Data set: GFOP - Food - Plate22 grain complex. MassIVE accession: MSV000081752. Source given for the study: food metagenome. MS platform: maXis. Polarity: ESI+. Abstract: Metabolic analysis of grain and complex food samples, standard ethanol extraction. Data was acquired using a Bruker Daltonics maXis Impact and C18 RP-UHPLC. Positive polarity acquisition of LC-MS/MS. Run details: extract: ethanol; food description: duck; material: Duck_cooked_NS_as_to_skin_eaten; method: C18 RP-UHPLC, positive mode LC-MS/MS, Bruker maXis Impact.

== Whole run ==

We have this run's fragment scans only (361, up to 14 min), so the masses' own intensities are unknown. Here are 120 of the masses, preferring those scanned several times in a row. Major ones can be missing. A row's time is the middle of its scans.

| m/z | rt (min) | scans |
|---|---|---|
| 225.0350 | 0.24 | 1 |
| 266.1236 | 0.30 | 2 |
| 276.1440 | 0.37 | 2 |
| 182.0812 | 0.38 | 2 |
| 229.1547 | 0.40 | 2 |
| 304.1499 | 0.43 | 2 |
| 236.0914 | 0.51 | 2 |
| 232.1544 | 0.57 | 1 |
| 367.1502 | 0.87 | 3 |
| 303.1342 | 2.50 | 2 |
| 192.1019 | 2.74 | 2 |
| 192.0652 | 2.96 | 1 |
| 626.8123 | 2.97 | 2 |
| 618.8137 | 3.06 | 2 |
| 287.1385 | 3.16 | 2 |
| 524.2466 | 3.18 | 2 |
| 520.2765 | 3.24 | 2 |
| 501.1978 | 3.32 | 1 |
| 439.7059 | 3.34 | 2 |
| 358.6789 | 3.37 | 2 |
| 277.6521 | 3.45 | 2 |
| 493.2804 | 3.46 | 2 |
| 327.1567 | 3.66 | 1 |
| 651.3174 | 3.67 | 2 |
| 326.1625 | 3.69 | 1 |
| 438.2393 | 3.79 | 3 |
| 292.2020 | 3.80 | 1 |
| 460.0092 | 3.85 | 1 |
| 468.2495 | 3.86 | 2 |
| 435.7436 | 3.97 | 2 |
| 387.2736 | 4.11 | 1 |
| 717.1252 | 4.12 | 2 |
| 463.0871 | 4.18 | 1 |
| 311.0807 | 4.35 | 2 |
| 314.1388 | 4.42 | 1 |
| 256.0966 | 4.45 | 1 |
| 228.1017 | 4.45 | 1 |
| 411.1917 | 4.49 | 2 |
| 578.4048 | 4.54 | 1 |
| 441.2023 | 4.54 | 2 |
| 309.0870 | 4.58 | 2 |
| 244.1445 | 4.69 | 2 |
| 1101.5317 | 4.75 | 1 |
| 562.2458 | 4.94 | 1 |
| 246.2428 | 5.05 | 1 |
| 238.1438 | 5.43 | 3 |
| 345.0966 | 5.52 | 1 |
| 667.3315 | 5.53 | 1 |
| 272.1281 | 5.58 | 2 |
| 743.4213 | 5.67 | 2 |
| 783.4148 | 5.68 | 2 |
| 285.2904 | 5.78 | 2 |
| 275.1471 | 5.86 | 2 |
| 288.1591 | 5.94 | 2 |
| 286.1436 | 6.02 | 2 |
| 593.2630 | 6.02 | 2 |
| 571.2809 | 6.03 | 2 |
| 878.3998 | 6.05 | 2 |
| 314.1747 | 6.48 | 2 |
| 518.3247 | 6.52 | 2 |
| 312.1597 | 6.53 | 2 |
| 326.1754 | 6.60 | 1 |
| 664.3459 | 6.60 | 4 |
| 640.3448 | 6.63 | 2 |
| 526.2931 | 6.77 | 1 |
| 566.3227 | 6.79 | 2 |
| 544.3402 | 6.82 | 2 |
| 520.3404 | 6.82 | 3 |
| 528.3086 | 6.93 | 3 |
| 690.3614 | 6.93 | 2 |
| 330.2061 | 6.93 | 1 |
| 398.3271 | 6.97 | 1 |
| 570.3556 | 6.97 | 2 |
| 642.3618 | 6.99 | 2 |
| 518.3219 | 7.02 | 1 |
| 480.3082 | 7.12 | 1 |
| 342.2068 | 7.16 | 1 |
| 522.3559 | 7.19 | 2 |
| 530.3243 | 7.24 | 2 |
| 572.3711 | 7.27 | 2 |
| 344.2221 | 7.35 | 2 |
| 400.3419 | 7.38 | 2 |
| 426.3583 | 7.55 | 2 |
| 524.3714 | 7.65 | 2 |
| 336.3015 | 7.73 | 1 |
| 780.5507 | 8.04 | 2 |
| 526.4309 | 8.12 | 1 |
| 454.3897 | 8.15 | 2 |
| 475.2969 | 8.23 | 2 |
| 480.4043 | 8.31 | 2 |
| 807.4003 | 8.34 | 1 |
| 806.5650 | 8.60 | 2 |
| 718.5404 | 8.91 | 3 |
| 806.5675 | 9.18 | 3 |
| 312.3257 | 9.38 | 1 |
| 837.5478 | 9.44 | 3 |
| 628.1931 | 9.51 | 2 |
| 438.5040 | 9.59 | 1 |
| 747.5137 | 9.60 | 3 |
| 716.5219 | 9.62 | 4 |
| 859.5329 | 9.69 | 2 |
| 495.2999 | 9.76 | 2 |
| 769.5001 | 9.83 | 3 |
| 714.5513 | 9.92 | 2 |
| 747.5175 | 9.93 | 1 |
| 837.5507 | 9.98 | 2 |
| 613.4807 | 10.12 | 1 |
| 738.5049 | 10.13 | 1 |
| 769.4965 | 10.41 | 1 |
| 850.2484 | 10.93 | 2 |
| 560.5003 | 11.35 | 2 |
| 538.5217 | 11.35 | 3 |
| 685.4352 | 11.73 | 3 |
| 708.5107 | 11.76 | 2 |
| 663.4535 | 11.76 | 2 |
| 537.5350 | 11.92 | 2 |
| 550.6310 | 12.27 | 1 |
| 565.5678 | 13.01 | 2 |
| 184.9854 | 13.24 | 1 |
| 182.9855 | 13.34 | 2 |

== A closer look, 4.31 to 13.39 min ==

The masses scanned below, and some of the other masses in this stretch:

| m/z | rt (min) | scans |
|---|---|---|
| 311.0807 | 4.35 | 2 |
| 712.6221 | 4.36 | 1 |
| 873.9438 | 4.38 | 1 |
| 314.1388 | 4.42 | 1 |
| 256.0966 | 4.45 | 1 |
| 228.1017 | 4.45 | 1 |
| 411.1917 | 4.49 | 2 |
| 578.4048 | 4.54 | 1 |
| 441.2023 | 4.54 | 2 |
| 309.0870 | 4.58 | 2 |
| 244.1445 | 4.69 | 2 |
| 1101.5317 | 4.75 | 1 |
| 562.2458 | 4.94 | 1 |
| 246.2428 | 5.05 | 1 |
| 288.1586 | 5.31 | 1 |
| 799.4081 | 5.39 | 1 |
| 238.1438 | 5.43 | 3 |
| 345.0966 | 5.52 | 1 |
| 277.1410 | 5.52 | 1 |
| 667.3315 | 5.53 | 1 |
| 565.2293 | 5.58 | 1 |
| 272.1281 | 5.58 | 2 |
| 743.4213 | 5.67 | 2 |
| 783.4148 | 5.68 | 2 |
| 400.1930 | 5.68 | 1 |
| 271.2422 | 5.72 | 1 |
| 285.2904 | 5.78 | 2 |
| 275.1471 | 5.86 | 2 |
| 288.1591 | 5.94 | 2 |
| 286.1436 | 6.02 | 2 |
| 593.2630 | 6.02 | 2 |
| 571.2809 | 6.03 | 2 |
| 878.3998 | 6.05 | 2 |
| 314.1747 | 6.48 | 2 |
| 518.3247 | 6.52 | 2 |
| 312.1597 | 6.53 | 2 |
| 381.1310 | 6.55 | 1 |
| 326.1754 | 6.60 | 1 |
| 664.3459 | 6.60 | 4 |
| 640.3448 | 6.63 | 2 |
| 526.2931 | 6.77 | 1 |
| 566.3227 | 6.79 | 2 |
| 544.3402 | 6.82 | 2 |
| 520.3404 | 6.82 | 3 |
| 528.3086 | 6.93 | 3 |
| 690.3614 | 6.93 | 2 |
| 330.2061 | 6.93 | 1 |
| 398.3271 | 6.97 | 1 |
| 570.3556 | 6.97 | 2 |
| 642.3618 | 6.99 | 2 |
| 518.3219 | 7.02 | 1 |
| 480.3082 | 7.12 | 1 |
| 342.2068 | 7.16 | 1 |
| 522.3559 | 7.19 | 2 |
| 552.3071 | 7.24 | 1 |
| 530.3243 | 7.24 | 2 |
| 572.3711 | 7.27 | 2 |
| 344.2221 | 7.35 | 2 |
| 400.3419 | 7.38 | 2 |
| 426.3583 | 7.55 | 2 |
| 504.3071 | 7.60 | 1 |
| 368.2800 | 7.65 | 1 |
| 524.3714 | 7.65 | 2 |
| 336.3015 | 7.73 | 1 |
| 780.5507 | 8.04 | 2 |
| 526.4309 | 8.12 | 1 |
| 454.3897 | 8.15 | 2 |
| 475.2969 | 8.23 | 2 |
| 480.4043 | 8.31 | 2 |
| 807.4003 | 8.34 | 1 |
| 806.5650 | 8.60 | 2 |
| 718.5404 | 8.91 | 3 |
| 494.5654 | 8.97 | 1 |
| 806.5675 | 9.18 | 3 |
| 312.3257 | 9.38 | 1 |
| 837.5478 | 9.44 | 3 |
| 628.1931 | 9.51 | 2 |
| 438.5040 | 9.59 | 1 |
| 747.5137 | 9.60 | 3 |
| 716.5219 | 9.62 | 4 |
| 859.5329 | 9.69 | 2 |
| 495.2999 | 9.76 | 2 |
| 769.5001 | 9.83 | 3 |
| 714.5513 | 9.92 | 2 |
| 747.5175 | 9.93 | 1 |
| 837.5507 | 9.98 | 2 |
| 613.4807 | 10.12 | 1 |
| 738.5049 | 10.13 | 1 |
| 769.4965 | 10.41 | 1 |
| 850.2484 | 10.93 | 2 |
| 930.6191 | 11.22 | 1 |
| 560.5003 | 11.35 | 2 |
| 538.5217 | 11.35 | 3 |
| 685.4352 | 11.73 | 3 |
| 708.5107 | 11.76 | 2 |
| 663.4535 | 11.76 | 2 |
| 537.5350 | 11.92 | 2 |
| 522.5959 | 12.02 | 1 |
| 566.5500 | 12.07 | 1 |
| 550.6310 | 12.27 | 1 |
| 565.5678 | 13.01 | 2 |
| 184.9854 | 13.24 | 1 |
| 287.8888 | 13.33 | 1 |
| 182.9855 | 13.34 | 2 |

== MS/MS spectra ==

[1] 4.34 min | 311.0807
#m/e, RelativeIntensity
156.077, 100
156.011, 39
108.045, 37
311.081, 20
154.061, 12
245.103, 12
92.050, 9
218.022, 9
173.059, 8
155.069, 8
[M+H]+ of C12H14N4O4S, probably Sulfadimethoxine, COc1cc(NS(=O)(=O)c2ccc(N)cc2)nc(OC)n1. Estimated probability 0.79. Likely class: Benzene and substituted derivatives.
Fragment ions: 92.050: C6H6N+ | 108.045: C6H6NO+ | 154.061: C6H8N3O2+ | 156.011: C6H6NO2S+ | 156.077: C6H10N3O2+ | 218.022: C6H8N3O4S+ | 245.103: C12H13N4O2+ | 311.081: precursor
Possible structures for C12H14N4O4S [M+H]+ (probability): Sulfadimethoxine, COc1cc(NS(=O)(=O)c2ccc(N)cc2)nc(OC)n1, p=79% | sulphamoprine, COc1cc(OC)nc(NS(=O)(=O)c2ccc(N)cc2)n1, p=9% | Sulfadoxine, COc1ncnc(NS(=O)(=O)c2ccc(N)cc2)c1OC, p=5% | none of these, p=7%

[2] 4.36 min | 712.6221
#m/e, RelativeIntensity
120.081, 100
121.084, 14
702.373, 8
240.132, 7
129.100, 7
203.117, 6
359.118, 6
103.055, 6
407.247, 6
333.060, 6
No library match. No formula scored well. Small ions: 120.081 C8H10N+, 103.055 C8H7+.

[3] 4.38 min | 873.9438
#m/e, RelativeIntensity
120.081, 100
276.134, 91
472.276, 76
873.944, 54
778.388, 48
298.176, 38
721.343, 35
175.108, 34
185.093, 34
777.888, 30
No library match. No formula scored well. Small ions: 120.081 C8H10N+.

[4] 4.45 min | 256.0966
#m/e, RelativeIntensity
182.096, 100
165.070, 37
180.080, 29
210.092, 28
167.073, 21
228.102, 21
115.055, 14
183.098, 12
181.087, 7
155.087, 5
[M+H]+ of C15H13NO3; best candidate, uncertain: O=Cc1ccc2n1C(Cc1ccccc1)C(=O)OC2. Estimated probability 0.63.
Fragment ions: 115.055: C9H7+ | 165.070: C13H9+ | 167.073: C12H9N+• | 182.096: C13H12N+ | 210.092: C14H12NO+ | 228.102: C14H14NO2+
Possible structures for C15H13NO3 [M+H]+ (probability): O=Cc1ccc2n1C(Cc1ccccc1)C(=O)OC2, p=63% | O=C(O)Cc1cc2c([nH]1)C(=O)c1ccccc1CC2, p=4% | none of these, p=33%

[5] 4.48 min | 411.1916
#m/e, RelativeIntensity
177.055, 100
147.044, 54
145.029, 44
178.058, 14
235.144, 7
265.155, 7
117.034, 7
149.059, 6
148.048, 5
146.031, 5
[M+H]+ of C23H26N2O5, probably COc1cc(C=CC(=O)NCCCCNC(=O)C=Cc2ccc(O)cc2)ccc1O. Estimated probability 0.72. Likely class: Cinnamic acids and derivatives.
Fragment ions: 117.034: C8H5O+ | 145.029: C9H5O2+ | 147.044: C9H7O2+ coumaroyl acylium | 177.055: C10H9O3+ feruloyl acylium | 235.144: C13H19N2O2+ | 265.155: C14H21N2O3+
Possible structures for C23H26N2O5 [M+H]+ (probability): COc1cc(C=CC(=O)NCCCCNC(=O)C=Cc2ccc(O)cc2)ccc1O, p=72% | Coumaroyl feruloylputrescine, COc1cc(C=CC(=O)N(CCCCN)C(=O)C=Cc2ccc(O)cc2)ccc1O, p=4% | none of these, p=24%

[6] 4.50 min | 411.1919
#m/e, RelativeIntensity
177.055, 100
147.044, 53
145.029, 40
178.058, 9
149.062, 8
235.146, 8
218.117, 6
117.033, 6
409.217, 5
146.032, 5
[M+H]+ of C23H26N2O5, probably COc1cc(C=CC(=O)NCCCCNC(=O)C=Cc2ccc(O)cc2)ccc1O. Estimated probability 0.71.
Fragment ions: 117.033: C8H5O+ | 145.029: C9H5O2+ | 147.044: C9H7O2+ coumaroyl acylium | 177.055: C10H9O3+ feruloyl acylium | 218.117: C13H16NO2+
Possible structures for C23H26N2O5 [M+H]+ (probability): COc1cc(C=CC(=O)NCCCCNC(=O)C=Cc2ccc(O)cc2)ccc1O, p=71% | Coumaroyl feruloylputrescine, COc1cc(C=CC(=O)N(CCCCN)C(=O)C=Cc2ccc(O)cc2)ccc1O, p=4% | none of these, p=25%

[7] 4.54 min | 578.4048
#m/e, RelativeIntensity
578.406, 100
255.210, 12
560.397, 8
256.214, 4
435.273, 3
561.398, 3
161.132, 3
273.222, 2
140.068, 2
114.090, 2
Likely CC1CCC2(NC1)OC1CC3C4CCC5CC(OC6OC(CO)C(O)C(O)C6O)CCC5(C)C4CCC3(C)C1C2C or a close isomer (C33H55NO7, [M+H]+). Estimated probability 0.71.
Fragment ions: 255.210: C19H27+ | 273.222: C19H29O+ | 435.273: C25H39O6+ | 560.397: C33H54NO6+ | 578.406: precursor

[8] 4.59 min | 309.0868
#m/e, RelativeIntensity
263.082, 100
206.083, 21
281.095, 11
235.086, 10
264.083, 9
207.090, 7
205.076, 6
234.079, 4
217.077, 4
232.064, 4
[M+H]+ of C17H12N2O4, probably Flazin, O=C(O)c1cc2c([nH]c3ccccc32)c(-c2ccc(CO)o2)n1. Estimated probability 0.81. Likely class: Harmala alkaloids.
Fragment ions: 205.076: C14H9N2+ | 217.077: C15H9N2+ | 235.086: C15H11N2O+ | 263.082: C16H11N2O2+
Possible structures for C17H12N2O4 [M+H]+ (probability): Flazin, O=C(O)c1cc2c([nH]c3ccccc32)c(-c2ccc(CO)o2)n1, p=81% | none of these, p=19%

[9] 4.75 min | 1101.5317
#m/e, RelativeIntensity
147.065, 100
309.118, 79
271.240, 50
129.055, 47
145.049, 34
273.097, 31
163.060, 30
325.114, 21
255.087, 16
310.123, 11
C50H85O26+; most likely C50H84O26 as [M+H]+. No structure assigned. Estimated probability 0.98. Likely class: Prenol lipids.
Fragment ions: 129.055: C6H9O3+ | 147.065: C6H11O4+ | 163.060: C6H11O5+ | 255.087: C12H15O6+ | 273.097: C12H17O7+ | 309.118: C12H21O9+ | 325.114: C12H21O10+
Possible structures for C50H84O26 [M+H]+ (probability): C=CC(C)(CCC=C(C)CCC=C(C)CCC=C(C)COC1OC(COC2OC(C)C(O)C(O)C2O)C(O)C(O)C1OC1OC(CO)C(O)C(O)C1O)OC1OC(CO)C(O)C(O)C1OC1OC(CO)C(O)C(O)C1O, p=20% | Capsianoside III, C=CC(C)(CCC=C(C)CCC=C(C)CCC=C(C)COC1OC(CO)C(O)C(O)C1OC1OC(COC2OC(C)C(O)C(O)C2O)C(O)C(O)C1O)OC1OC(CO)C(O)C(O)C1OC1OC(CO)C(O)C(O)C1O, p=17% | C=CC(C)(CCC=C(C)CCC=C(C)CCC=C(C)COC1OC(COC2OC(C)C(O)C(O)C2O)C(O)C(O)C1OC1OC(CO)C(O)C(O)C1O)OC1OC(CO)C(OC2OC(CO)C(O)C(O)C2O)C(O)C1O, p=5% | C=CC(C)(CCC=C(C)CCC=C(C)C(O)CC=C(C)COC1OC(COC2OC(C)C(O)C(O)C2O)C(OC2OC(C)C(O)C(O)C2O)C(O)C1O)OC1OC(CO)C(O)C(O)C1OC1OC(CO)C(O)C(O)C1O, p=4% | none of these, p=54%

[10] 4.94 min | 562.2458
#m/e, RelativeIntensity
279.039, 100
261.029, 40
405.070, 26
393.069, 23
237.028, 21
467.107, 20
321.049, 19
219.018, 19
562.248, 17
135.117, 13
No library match. No formula scored well. Small ions: 135.117 C10H15+.

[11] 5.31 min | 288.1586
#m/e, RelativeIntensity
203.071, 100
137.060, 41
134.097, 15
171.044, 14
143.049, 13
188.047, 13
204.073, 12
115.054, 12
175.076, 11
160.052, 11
[M+H]+ of C17H21NO3; best candidate, uncertain: Feruperin, COc1cc(C=CC=CC(=O)N2CCCCC2)ccc1O. Estimated probability 0.64. Likely class: Phenols.
Fragment ions: 115.054: C9H7+ | 134.097: C9H12N+ | 137.060: C8H9O2+ | 143.049: C10H7O+ | 160.052: C10H8O2+• | 171.044: C11H7O2+ | 175.076: C11H11O2+ | 188.047: C11H8O3+• | 203.071: C12H11O3+
Possible structures for C17H21NO3 [M+H]+ (probability): Feruperin, COc1cc(C=CC=CC(=O)N2CCCCC2)ccc1O, p=64% | COc1ccc(C=CC=CC(=O)N2CCCCC2)cc1O (in silico), p=3% | none of these, p=33%

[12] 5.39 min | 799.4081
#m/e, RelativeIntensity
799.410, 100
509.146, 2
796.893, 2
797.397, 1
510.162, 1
Best ion formula, uncertain: C38H64NaO16+.

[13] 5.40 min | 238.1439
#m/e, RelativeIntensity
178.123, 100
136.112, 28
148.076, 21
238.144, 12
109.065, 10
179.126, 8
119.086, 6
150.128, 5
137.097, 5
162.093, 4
C13H20NO3+; most likely C13H19NO3 as [M+H]+. No structure assigned. Estimated probability 0.86.
Fragment ions: 109.065: C7H9O+ | 119.086: C9H11+ | 136.112: C9H14N+ | 137.097: C9H13O+ | 148.076: C9H10NO+ | 150.128: C10H16N+ | 162.093: C10H12NO+ | 178.123: C11H16NO+ | 238.144: precursor

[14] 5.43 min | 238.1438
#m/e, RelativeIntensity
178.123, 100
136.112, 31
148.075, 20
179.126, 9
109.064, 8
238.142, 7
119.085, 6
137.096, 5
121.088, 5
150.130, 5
C13H20NO3+; most likely C13H19NO3 as [M+H]+. No structure assigned. Estimated probability 0.89.
Fragment ions: 109.064: C7H9O+ | 119.085: C9H11+ | 136.112: C9H14N+ | 137.096: C9H13O+ | 178.123: C11H16NO+ | 238.142: precursor

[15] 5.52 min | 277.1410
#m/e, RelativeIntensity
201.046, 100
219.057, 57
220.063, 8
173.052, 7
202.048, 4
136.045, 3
Composition C14H22NaO4+; not identified further. Another ion of the same compound would help confirm this. Much of the strong signal is not assigned to this ion.

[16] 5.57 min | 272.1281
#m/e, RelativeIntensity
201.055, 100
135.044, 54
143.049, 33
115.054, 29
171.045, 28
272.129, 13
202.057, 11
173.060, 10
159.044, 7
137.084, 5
C16H17NO3, seen as [M+H]+. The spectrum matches Piperyline, O=C(C=CC=Cc1ccc2c(c1)OCO2)N1CCCC1 (MSI level 2). Belongs to Benzodioxoles.
Fragment ions: 115.054: C9H7+ | 135.044: C8H7O2+ | 143.049: C10H7O+ | 159.044: C10H7O2+ | 171.045: C11H7O2+ | 173.060: C11H9O2+ | 201.055: C12H9O3+ | 272.129: precursor

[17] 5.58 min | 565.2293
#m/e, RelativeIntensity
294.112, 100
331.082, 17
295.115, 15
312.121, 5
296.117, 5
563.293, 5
Elutes with scan 16, and the two masses fit one molecule, C16H17NO3, as [M+H]+ there and [2M+Na]+ here. So this ion is probably C32H34N2NaO6+.
Fragment ions: 312.121: C16H19NNaO4+ | 331.082: C18H14NNaO4+•

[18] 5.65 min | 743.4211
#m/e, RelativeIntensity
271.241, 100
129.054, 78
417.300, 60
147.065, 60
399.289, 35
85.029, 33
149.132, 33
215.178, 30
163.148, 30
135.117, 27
C38H63O14+; most likely C38H62O14 as [M+H]+. No structure assigned. Estimated probability 0.77.
Fragment ions: 85.029: C4H5O2+ | 129.054: C6H9O3+ | 135.117: C10H15+ | 147.065: C6H11O4+ | 149.132: C11H17+ | 163.148: C12H19+ | 271.241: C20H31+ | 399.289: C26H39O3+ | 417.300: C26H41O4+

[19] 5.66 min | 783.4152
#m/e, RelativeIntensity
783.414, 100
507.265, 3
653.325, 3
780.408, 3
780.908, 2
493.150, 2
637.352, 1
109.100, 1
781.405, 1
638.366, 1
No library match. No formula scored well.

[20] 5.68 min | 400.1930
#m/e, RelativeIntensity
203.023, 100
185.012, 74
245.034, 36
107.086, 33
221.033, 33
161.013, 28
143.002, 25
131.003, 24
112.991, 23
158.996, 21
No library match. No formula scored well. Small ions: 107.086 C8H11+.

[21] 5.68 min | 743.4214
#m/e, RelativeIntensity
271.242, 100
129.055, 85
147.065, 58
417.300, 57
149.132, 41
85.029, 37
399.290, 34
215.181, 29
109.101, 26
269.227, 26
C38H63O14+; most likely C38H62O14 as [M+H]+. No structure assigned. Estimated probability 0.77. Likely class: Prenol lipids.
Fragment ions: 85.029: C4H5O2+ | 109.101: C8H13+ | 129.055: C6H9O3+ | 147.065: C6H11O4+ | 149.132: C11H17+ | 269.227: C20H29+ | 271.242: C20H31+ | 399.290: C26H39O3+ | 417.300: C26H41O4+

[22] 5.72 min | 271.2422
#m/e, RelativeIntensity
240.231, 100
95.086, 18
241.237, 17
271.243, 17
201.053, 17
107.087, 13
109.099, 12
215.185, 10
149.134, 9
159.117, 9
Best ion formula, uncertain: C20H31+. The call may need more than this one scan. Much of the strong signal is not assigned to this ion.

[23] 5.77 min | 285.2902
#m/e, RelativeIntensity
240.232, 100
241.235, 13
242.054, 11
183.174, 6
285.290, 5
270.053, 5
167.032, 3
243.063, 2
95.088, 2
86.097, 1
Likely N-[3-(Dimethylamino)propyl]dodecanamide, CCCCCCCCCCCC(=O)NCCCN(C)C or a close isomer (C17H36N2O, [M+H]+). Estimated probability 0.89. Likely class: Fatty Acyls.
Fragment ions: 183.174: C12H23O+ | 240.232: C15H30NO+ | 285.290: precursor

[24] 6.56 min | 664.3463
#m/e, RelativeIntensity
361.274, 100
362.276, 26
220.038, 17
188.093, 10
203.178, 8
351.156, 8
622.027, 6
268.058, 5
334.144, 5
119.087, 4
C31H55NO12P+; most likely C31H54NO12P as [M+H]+. No structure assigned. Estimated probability 0.87.
Fragment ions: 188.093: C8H14NO4+ | 220.038: C7H11NO5P+ | 268.058: C8H15NO7P+ | 334.144: C21H20NO3+ | 351.156: C15H28O7P+ | 361.274: C23H37O3+
Possible structures for C31H54NO12P [M+H]+ (probability): CCCCCC=CCC=CCC=CCC=CCCCC(=O)OC(CO)COP(=O)(O)OCCNCC1(O)OCC(O)C(O)C1O (in silico), p=15% | CCCCCC=CCC=CCC=CCC=CCCCC(=O)OCC(O)COP(=O)(O)OCCNCC1(O)OCC(O)C(O)C1O (in silico), p=6% | none of these, p=79%

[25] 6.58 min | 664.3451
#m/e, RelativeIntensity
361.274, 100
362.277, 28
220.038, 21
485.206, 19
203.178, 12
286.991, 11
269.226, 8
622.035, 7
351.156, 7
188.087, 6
C31H55NO12P+; most likely C31H54NO12P as [M+H]+. No structure assigned. Estimated probability 0.86.
Fragment ions: 220.038: C7H11NO5P+ | 269.226: C20H29+ | 351.156: C15H28O7P+ | 361.274: C23H37O3+
Possible structures for C31H54NO12P [M+H]+ (probability): CCCCCC=CCC=CCC=CCC=CCCCC(=O)OC(CO)COP(=O)(O)OCCNCC1(O)OCC(O)C(O)C1O (in silico), p=15% | CCCCCC=CCC=CCC=CCC=CCCCC(=O)OCC(O)COP(=O)(O)OCCNCC1(O)OCC(O)C(O)C1O (in silico), p=6% | none of these, p=79%

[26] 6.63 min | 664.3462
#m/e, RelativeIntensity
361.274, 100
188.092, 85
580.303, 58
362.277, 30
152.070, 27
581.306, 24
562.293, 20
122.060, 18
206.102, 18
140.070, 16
C31H55NO12P+; most likely C31H54NO12P as [M+H]+. No structure assigned. Estimated probability 0.81.
Fragment ions: 122.060: C7H8NO+ | 140.070: C7H10NO2+ | 188.092: C8H14NO4+ | 206.102: C8H16NO5+ | 361.274: C23H37O3+ | 562.293: C30H45NO7P+ | 580.303: C30H47NO8P+
Possible structures for C31H54NO12P [M+H]+ (probability): CCCCCC=CCC=CCC=CCC=CCCCC(=O)OC(CO)COP(=O)(O)OCCNCC1(O)OCC(O)C(O)C1O (in silico), p=13% | CCCCCC=CCC=CCC=CCC=CCCCC(=O)OCC(O)COP(=O)(O)OCCNCC1(O)OCC(O)C(O)C1O (in silico), p=6% | none of these, p=81%

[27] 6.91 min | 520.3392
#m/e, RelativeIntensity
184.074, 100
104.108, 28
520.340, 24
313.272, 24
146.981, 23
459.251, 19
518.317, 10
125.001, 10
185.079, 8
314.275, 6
A weak lead: LPC 18:2, C26H50NO7P, [M+H]+. Estimated probability 0.54.
Fragment ions: 104.108: C5H14NO+ | 125.001: C2H6O4P+ | 184.074: C5H15NO4P+ | 520.340: precursor

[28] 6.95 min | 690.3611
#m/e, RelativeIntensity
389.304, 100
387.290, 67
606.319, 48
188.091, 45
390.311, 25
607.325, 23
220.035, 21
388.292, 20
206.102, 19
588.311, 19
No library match. No formula scored well.

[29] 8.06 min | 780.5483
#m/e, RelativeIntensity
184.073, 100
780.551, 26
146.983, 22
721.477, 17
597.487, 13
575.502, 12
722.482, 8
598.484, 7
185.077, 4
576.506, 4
Best ion formula, uncertain: C42H80NNaO8P+. Estimated probability 0.62. Likely class: Glycerophospholipids.
Fragment ions: 146.983: C2H5NaO4P+ | 721.477: C39H71NaO8P+ | 780.551: precursor

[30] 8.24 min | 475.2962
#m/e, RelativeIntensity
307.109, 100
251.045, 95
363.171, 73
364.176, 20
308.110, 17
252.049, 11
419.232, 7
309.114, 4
Best ion formula, uncertain: C28H44O4P+. The call may need more than this one scan.

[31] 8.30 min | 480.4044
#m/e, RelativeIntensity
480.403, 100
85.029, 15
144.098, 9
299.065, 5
Best ion formula, uncertain: C29H54NO4+. Estimated probability 0.90.
Fragment ions: 85.029: C4H5O2+ | 480.403: precursor

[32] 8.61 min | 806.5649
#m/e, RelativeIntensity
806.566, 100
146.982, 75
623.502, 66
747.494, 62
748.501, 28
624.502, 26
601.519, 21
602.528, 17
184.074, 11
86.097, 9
Best ion formula, uncertain: C44H82NNaO8P+. Estimated probability 0.74.
Fragment ions: 86.097: C5H12N+ | 146.982: C2H5NaO4P+ | 747.494: C41H73NaO8P+ | 748.501: C41H74NaO8P+• | 806.566: precursor

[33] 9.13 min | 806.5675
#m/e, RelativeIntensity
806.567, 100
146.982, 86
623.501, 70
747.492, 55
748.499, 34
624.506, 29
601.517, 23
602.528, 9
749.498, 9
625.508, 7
Best ion formula, uncertain: C44H82NNaO8P+. Estimated probability 0.74. Likely class: Glycerophospholipids.
Fragment ions: 146.982: C2H5NaO4P+ | 601.517: C37H70NaO4+ | 747.492: C41H73NaO8P+

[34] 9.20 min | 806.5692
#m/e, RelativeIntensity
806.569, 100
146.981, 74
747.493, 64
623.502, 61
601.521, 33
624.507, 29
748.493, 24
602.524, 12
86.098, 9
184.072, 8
Best ion formula, uncertain: C44H82NNaO8P+. Estimated probability 0.74. Likely class: Glycerophospholipids.
Fragment ions: 146.981: C2H5NaO4P+ | 601.521: C39H69O4+ | 747.493: C41H73NaO8P+ | 806.569: precursor

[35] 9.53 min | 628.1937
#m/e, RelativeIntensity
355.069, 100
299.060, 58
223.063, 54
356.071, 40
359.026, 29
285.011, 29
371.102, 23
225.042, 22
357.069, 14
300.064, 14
Reads as siloxane background ion. Estimated probability 0.95.

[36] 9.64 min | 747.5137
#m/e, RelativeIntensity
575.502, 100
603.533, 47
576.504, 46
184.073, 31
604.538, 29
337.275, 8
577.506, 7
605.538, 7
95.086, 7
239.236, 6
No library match. No formula scored well. Small ions: 95.086 C7H11+.

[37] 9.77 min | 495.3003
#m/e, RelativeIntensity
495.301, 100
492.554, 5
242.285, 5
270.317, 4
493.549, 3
Composition C29H45NaO3P+; not identified further. Another ion of the same compound would help confirm this.

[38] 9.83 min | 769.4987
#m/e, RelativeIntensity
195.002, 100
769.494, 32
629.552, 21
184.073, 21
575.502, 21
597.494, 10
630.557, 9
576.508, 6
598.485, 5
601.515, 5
C40H75NaO10P+; most likely C40H75O10P as [M+Na]+. No structure assigned. Estimated probability 0.85. Likely class: Glycerophospholipids.
Fragment ions: 195.002: C3H9NaO6P+ | 629.552: C39H74NaO4+ | 769.494: precursor

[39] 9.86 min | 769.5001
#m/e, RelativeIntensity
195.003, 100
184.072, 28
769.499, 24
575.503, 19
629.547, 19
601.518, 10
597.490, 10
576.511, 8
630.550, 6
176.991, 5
C40H75NaO10P+; most likely C40H75O10P as [M+Na]+. No structure assigned. Estimated probability 0.85. Likely class: Glycerophospholipids.
Fragment ions: 195.003: C3H9NaO6P+ | 597.490: C39H65O4+ | 629.547: C39H74NaO4+ | 769.499: precursor

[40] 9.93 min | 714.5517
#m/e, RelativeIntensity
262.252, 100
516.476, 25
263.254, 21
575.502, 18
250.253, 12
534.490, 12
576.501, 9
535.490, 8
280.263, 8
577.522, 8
A weak lead: HexCer 34:2;O3, C40H75NO9, [M+H]+. Estimated probability 0.52.
Fragment ions: 250.253: C17H32N+ | 262.252: C18H32N+ | 280.263: C18H34NO+ | 534.490: C34H64NO3+ | 535.490: C38H63O+ | 575.502: C37H67O4+ | 576.501: C36H66NO4+ | 577.522: C37H69O4+

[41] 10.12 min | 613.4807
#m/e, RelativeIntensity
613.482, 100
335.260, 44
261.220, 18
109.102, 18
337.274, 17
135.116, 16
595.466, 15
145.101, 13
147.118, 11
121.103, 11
Best ion formula, uncertain: C39H65O5+.
Fragment ions: 109.102: C8H13+ | 135.116: C10H15+ | 145.101: C11H13+ | 147.118: C11H15+ | 335.260: C21H35O3+ | 337.274: C21H37O3+ | 613.482: precursor

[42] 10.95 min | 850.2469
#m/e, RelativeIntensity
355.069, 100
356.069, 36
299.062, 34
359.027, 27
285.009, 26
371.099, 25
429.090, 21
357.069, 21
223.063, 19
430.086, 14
Reads as siloxane background ion. Estimated probability 0.95.

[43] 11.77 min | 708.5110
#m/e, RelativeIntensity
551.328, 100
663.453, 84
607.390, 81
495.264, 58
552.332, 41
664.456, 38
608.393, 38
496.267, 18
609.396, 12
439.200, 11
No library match. Candidate ion formulas, none certain: C37H76NO7P2+, score 0.22. Mass differences fit C2H7N to 663.453.

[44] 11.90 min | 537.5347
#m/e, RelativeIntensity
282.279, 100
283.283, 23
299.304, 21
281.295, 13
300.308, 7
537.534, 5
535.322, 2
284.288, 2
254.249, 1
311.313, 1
[M+H]+ of C34H68N2O2; a weak lead is N-[2-(hexadecanoylamino)ethyl]hexadecanamide, CCCCCCCCCCCCCCCC(=O)NCCNC(=O)CCCCCCCCCCCCCCC or something close to it. A better scan would help confirm this. Estimated probability 0.60.
Fragment ions: 281.295: C18H37N2+ | 282.279: C18H36NO+ | 537.534: precursor

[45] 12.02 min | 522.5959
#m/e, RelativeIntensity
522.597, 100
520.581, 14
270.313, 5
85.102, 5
Composition C36H76N+; not identified further.

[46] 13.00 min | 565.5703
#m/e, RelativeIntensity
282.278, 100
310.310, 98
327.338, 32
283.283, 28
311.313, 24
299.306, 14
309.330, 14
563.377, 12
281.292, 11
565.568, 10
Likely N-[2-(hexadecanoylamino)ethyl]octadecanamide, CCCCCCCCCCCCCCCCCC(=O)NCCNC(=O)CCCCCCCCCCCCCCC or a close isomer (C36H72N2O2, [M+H]+). Estimated probability 0.73. Likely class: Fatty Acyls.
Fragment ions: 282.278: C18H36NO+ | 299.306: C18H39N2O+ | 310.310: C20H40NO+ | 327.338: C20H43N2O+ | 565.568: precursor

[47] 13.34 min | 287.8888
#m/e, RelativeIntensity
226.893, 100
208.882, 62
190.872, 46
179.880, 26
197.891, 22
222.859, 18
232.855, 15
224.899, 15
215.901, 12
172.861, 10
Reads as inorganic or metal-containing ion. Estimated probability 0.80.

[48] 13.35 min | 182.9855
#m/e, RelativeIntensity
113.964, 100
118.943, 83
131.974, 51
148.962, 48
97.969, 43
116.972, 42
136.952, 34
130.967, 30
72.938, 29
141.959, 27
Reads as inorganic or metal-containing ion. Estimated probability 0.80.

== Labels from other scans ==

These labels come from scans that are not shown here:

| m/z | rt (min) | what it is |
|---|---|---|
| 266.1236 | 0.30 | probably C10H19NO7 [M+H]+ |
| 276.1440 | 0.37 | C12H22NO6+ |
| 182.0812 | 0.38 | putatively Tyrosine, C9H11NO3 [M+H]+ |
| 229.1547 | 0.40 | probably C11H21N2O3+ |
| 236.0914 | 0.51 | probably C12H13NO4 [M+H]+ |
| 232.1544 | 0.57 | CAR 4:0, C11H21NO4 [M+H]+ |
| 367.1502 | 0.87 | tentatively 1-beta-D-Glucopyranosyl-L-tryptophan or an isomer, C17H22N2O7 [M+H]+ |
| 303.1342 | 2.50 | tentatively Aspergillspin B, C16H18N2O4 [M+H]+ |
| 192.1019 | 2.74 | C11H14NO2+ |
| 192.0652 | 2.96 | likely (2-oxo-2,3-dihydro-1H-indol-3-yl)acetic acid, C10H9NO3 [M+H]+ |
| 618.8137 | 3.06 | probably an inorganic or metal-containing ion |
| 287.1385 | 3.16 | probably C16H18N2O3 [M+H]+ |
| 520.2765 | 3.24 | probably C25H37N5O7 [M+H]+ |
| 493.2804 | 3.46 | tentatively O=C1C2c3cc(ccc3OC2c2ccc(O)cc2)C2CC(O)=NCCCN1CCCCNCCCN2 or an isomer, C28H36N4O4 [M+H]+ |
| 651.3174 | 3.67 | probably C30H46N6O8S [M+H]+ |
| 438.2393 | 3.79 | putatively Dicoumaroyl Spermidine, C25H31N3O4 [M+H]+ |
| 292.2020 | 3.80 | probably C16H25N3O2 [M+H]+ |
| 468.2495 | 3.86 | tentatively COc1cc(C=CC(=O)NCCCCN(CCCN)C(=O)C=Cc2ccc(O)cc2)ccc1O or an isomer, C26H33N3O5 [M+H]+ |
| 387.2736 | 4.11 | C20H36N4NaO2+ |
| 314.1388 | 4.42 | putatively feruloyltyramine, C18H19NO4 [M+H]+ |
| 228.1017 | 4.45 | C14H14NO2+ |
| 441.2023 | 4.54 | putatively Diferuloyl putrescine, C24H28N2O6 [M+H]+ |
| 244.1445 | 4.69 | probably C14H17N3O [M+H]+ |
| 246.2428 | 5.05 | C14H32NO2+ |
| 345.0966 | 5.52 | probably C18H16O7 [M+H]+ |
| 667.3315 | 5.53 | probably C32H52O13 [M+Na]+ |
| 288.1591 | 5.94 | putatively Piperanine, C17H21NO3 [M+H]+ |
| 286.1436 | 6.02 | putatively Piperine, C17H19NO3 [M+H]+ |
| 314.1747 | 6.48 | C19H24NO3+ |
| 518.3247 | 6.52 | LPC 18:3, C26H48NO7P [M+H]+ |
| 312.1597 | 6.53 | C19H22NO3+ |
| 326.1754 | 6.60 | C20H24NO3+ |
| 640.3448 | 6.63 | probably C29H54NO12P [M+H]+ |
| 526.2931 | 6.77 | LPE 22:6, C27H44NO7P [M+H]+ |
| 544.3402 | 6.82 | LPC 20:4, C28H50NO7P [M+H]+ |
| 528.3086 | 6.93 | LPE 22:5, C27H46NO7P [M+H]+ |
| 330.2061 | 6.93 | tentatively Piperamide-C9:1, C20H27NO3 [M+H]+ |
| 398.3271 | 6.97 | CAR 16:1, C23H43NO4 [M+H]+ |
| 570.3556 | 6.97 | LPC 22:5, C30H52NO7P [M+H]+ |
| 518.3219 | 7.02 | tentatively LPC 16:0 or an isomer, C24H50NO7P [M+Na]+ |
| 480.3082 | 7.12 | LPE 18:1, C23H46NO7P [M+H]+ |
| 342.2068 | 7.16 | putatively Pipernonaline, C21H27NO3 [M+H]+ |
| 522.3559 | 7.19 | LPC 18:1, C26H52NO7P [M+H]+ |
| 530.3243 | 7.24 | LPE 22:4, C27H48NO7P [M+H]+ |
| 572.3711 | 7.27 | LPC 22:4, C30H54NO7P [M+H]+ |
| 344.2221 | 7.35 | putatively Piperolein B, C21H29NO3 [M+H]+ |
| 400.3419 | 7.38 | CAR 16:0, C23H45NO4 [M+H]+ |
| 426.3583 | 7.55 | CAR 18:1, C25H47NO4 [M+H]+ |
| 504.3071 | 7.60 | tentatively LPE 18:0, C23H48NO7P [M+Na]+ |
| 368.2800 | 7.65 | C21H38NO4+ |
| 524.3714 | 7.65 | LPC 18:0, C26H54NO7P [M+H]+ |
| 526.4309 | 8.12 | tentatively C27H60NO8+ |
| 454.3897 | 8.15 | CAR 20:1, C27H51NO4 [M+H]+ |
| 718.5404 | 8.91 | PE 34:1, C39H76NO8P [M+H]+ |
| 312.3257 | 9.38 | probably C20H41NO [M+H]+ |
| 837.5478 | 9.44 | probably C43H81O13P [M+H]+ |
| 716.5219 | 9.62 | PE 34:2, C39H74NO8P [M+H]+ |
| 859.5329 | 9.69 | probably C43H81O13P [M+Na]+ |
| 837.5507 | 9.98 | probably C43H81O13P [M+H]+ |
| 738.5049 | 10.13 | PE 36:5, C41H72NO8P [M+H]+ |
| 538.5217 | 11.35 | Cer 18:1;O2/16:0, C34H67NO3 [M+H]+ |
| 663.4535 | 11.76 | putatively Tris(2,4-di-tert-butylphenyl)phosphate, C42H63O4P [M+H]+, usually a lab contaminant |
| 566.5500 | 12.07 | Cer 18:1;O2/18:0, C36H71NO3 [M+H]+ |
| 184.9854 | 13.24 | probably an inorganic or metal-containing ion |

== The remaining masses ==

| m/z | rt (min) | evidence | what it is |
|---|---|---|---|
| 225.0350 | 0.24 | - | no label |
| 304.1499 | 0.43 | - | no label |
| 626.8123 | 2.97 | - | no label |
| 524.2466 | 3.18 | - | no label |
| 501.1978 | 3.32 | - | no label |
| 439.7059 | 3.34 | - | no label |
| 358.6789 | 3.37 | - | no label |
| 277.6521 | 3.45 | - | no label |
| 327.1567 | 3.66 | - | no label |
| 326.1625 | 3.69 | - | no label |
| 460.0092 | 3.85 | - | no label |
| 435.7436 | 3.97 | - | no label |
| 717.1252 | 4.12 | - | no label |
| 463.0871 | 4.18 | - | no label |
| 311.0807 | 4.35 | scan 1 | likely Sulfadimethoxine, C12H14N4O4S [M+H]+, often an added standard |
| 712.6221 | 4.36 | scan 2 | no label |
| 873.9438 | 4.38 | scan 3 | no label |
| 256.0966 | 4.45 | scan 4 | tentatively O=Cc1ccc2n1C(Cc1ccccc1)C(=O)OC2, C15H13NO3 [M+H]+ |
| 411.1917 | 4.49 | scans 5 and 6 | likely COc1cc(C=CC(=O)NCCCCNC(=O)C=Cc2ccc(O)cc2)ccc1O, C23H26N2O5 [M+H]+ |
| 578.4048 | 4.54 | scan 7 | likely CC1CCC2(NC1)OC1CC3C4CCC5CC(OC6OC(CO)C(O)C(O)C6O)CCC5(C)C4CCC3(C)C1C2C or an isomer, C33H55NO7 [M+H]+ |
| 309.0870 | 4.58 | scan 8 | likely Flazin, C17H12N2O4 [M+H]+ |
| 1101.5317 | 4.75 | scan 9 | probably C50H84O26 [M+H]+ |
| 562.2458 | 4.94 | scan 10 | no label |
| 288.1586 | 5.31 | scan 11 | tentatively Feruperin, C17H21NO3 [M+H]+ |
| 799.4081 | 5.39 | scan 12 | tentatively C38H64NaO16+ |
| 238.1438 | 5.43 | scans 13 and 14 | probably C13H19NO3 [M+H]+ |
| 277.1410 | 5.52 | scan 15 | probably C14H22NaO4+ (the spectrum may be mixed) |
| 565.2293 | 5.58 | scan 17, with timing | probably [2M+Na]+ of the molecule that gives 272.1281 (putatively Piperyline) |
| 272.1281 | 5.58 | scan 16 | putatively Piperyline, C16H17NO3 [M+H]+ |
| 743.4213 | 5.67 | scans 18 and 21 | probably C38H62O14 [M+H]+ |
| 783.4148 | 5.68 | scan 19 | no label |
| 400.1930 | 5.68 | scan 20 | no label |
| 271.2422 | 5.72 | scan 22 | tentatively C20H31+ (the spectrum may be mixed) |
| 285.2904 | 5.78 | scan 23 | likely N-[3-(Dimethylamino)propyl]dodecanamide or an isomer, C17H36N2O [M+H]+, usually a lab contaminant |
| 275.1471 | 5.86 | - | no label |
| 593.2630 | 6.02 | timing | probably [2M+Na]+ of the molecule that gives 286.1436 (putatively Piperine) |
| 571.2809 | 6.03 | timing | probably [2M+H]+ of the molecule that gives 286.1436 (putatively Piperine) |
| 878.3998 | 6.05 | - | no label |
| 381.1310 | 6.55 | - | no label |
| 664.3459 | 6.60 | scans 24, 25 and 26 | probably C31H54NO12P [M+H]+ |
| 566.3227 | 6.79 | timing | probably [M+Na]+ of the molecule that gives 544.3402 (LPC 20:4) |
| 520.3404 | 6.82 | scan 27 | tentatively LPC 18:2, C26H50NO7P [M+H]+ |
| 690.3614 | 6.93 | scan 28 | no label |
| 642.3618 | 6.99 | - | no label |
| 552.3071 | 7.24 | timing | probably [M+Na]+ of the molecule that gives 530.3243 (LPE 22:4) |
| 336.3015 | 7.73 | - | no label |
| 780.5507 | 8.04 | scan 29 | tentatively C42H80NNaO8P+ |
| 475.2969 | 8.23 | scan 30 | tentatively C28H44O4P+ |
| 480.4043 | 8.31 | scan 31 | tentatively C29H54NO4+ |
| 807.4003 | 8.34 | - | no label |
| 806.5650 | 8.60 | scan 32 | tentatively C44H82NNaO8P+ |
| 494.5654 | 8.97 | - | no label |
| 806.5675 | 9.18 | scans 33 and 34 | tentatively C44H82NNaO8P+ |
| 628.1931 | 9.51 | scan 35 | probably a siloxane background ion |
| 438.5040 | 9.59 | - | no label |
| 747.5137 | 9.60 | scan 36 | no label |
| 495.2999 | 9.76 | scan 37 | probably C29H45NaO3P+ |
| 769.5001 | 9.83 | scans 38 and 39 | probably C40H75O10P [M+Na]+ |
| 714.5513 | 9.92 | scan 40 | tentatively HexCer 34:2;O3, C40H75NO9 [M+H]+ |
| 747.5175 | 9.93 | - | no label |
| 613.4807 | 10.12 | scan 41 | tentatively C39H65O5+ |
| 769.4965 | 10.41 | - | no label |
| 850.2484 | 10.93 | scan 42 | probably a siloxane background ion |
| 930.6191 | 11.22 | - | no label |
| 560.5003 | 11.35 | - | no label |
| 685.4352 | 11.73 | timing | probably [M+Na]+ of the molecule that gives 663.4535 (putatively Tris(2,4-di-tert-butylphenyl)phosphate), usually a lab contaminant |
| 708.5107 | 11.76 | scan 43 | no label |
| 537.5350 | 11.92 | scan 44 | tentatively N-[2-(hexadecanoylamino)ethyl]hexadecanamide or an isomer, C34H68N2O2 [M+H]+, usually a lab contaminant |
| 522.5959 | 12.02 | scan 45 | probably C36H76N+ |
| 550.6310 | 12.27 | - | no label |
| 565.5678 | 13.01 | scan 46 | likely N-[2-(hexadecanoylamino)ethyl]octadecanamide or an isomer, C36H72N2O2 [M+H]+, usually a lab contaminant |
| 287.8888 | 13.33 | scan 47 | probably an inorganic or metal-containing ion |
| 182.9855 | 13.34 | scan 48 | probably an inorganic or metal-containing ion |

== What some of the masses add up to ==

- At 5.58 min, 2 masses probably come from one molecule, putatively Piperyline (C16H17NO3): 272.1281 [M+H]+ and 565.2293 [2M+Na]+.
- At 6.02 min, 3 masses probably come from one molecule, putatively Piperine (C17H19NO3): 286.1436 [M+H]+, 571.2809 [2M+H]+ and 593.2630 [2M+Na]+.
- At 6.82 min, 2 masses probably come from one molecule, LPC 20:4 (C28H50NO7P): 544.3402 [M+H]+ and 566.3227 [M+Na]+.
- At 7.24 min, 2 masses probably come from one molecule, LPE 22:4 (C27H48NO7P): 530.3243 [M+H]+ and 552.3071 [M+Na]+.
- At 11.76 min, 2 masses probably come from one molecule, putatively Tris(2,4-di-tert-butylphenyl)phosphate (C42H63O4P), usually a lab contaminant: 663.4535 [M+H]+ and 685.4352 [M+Na]+.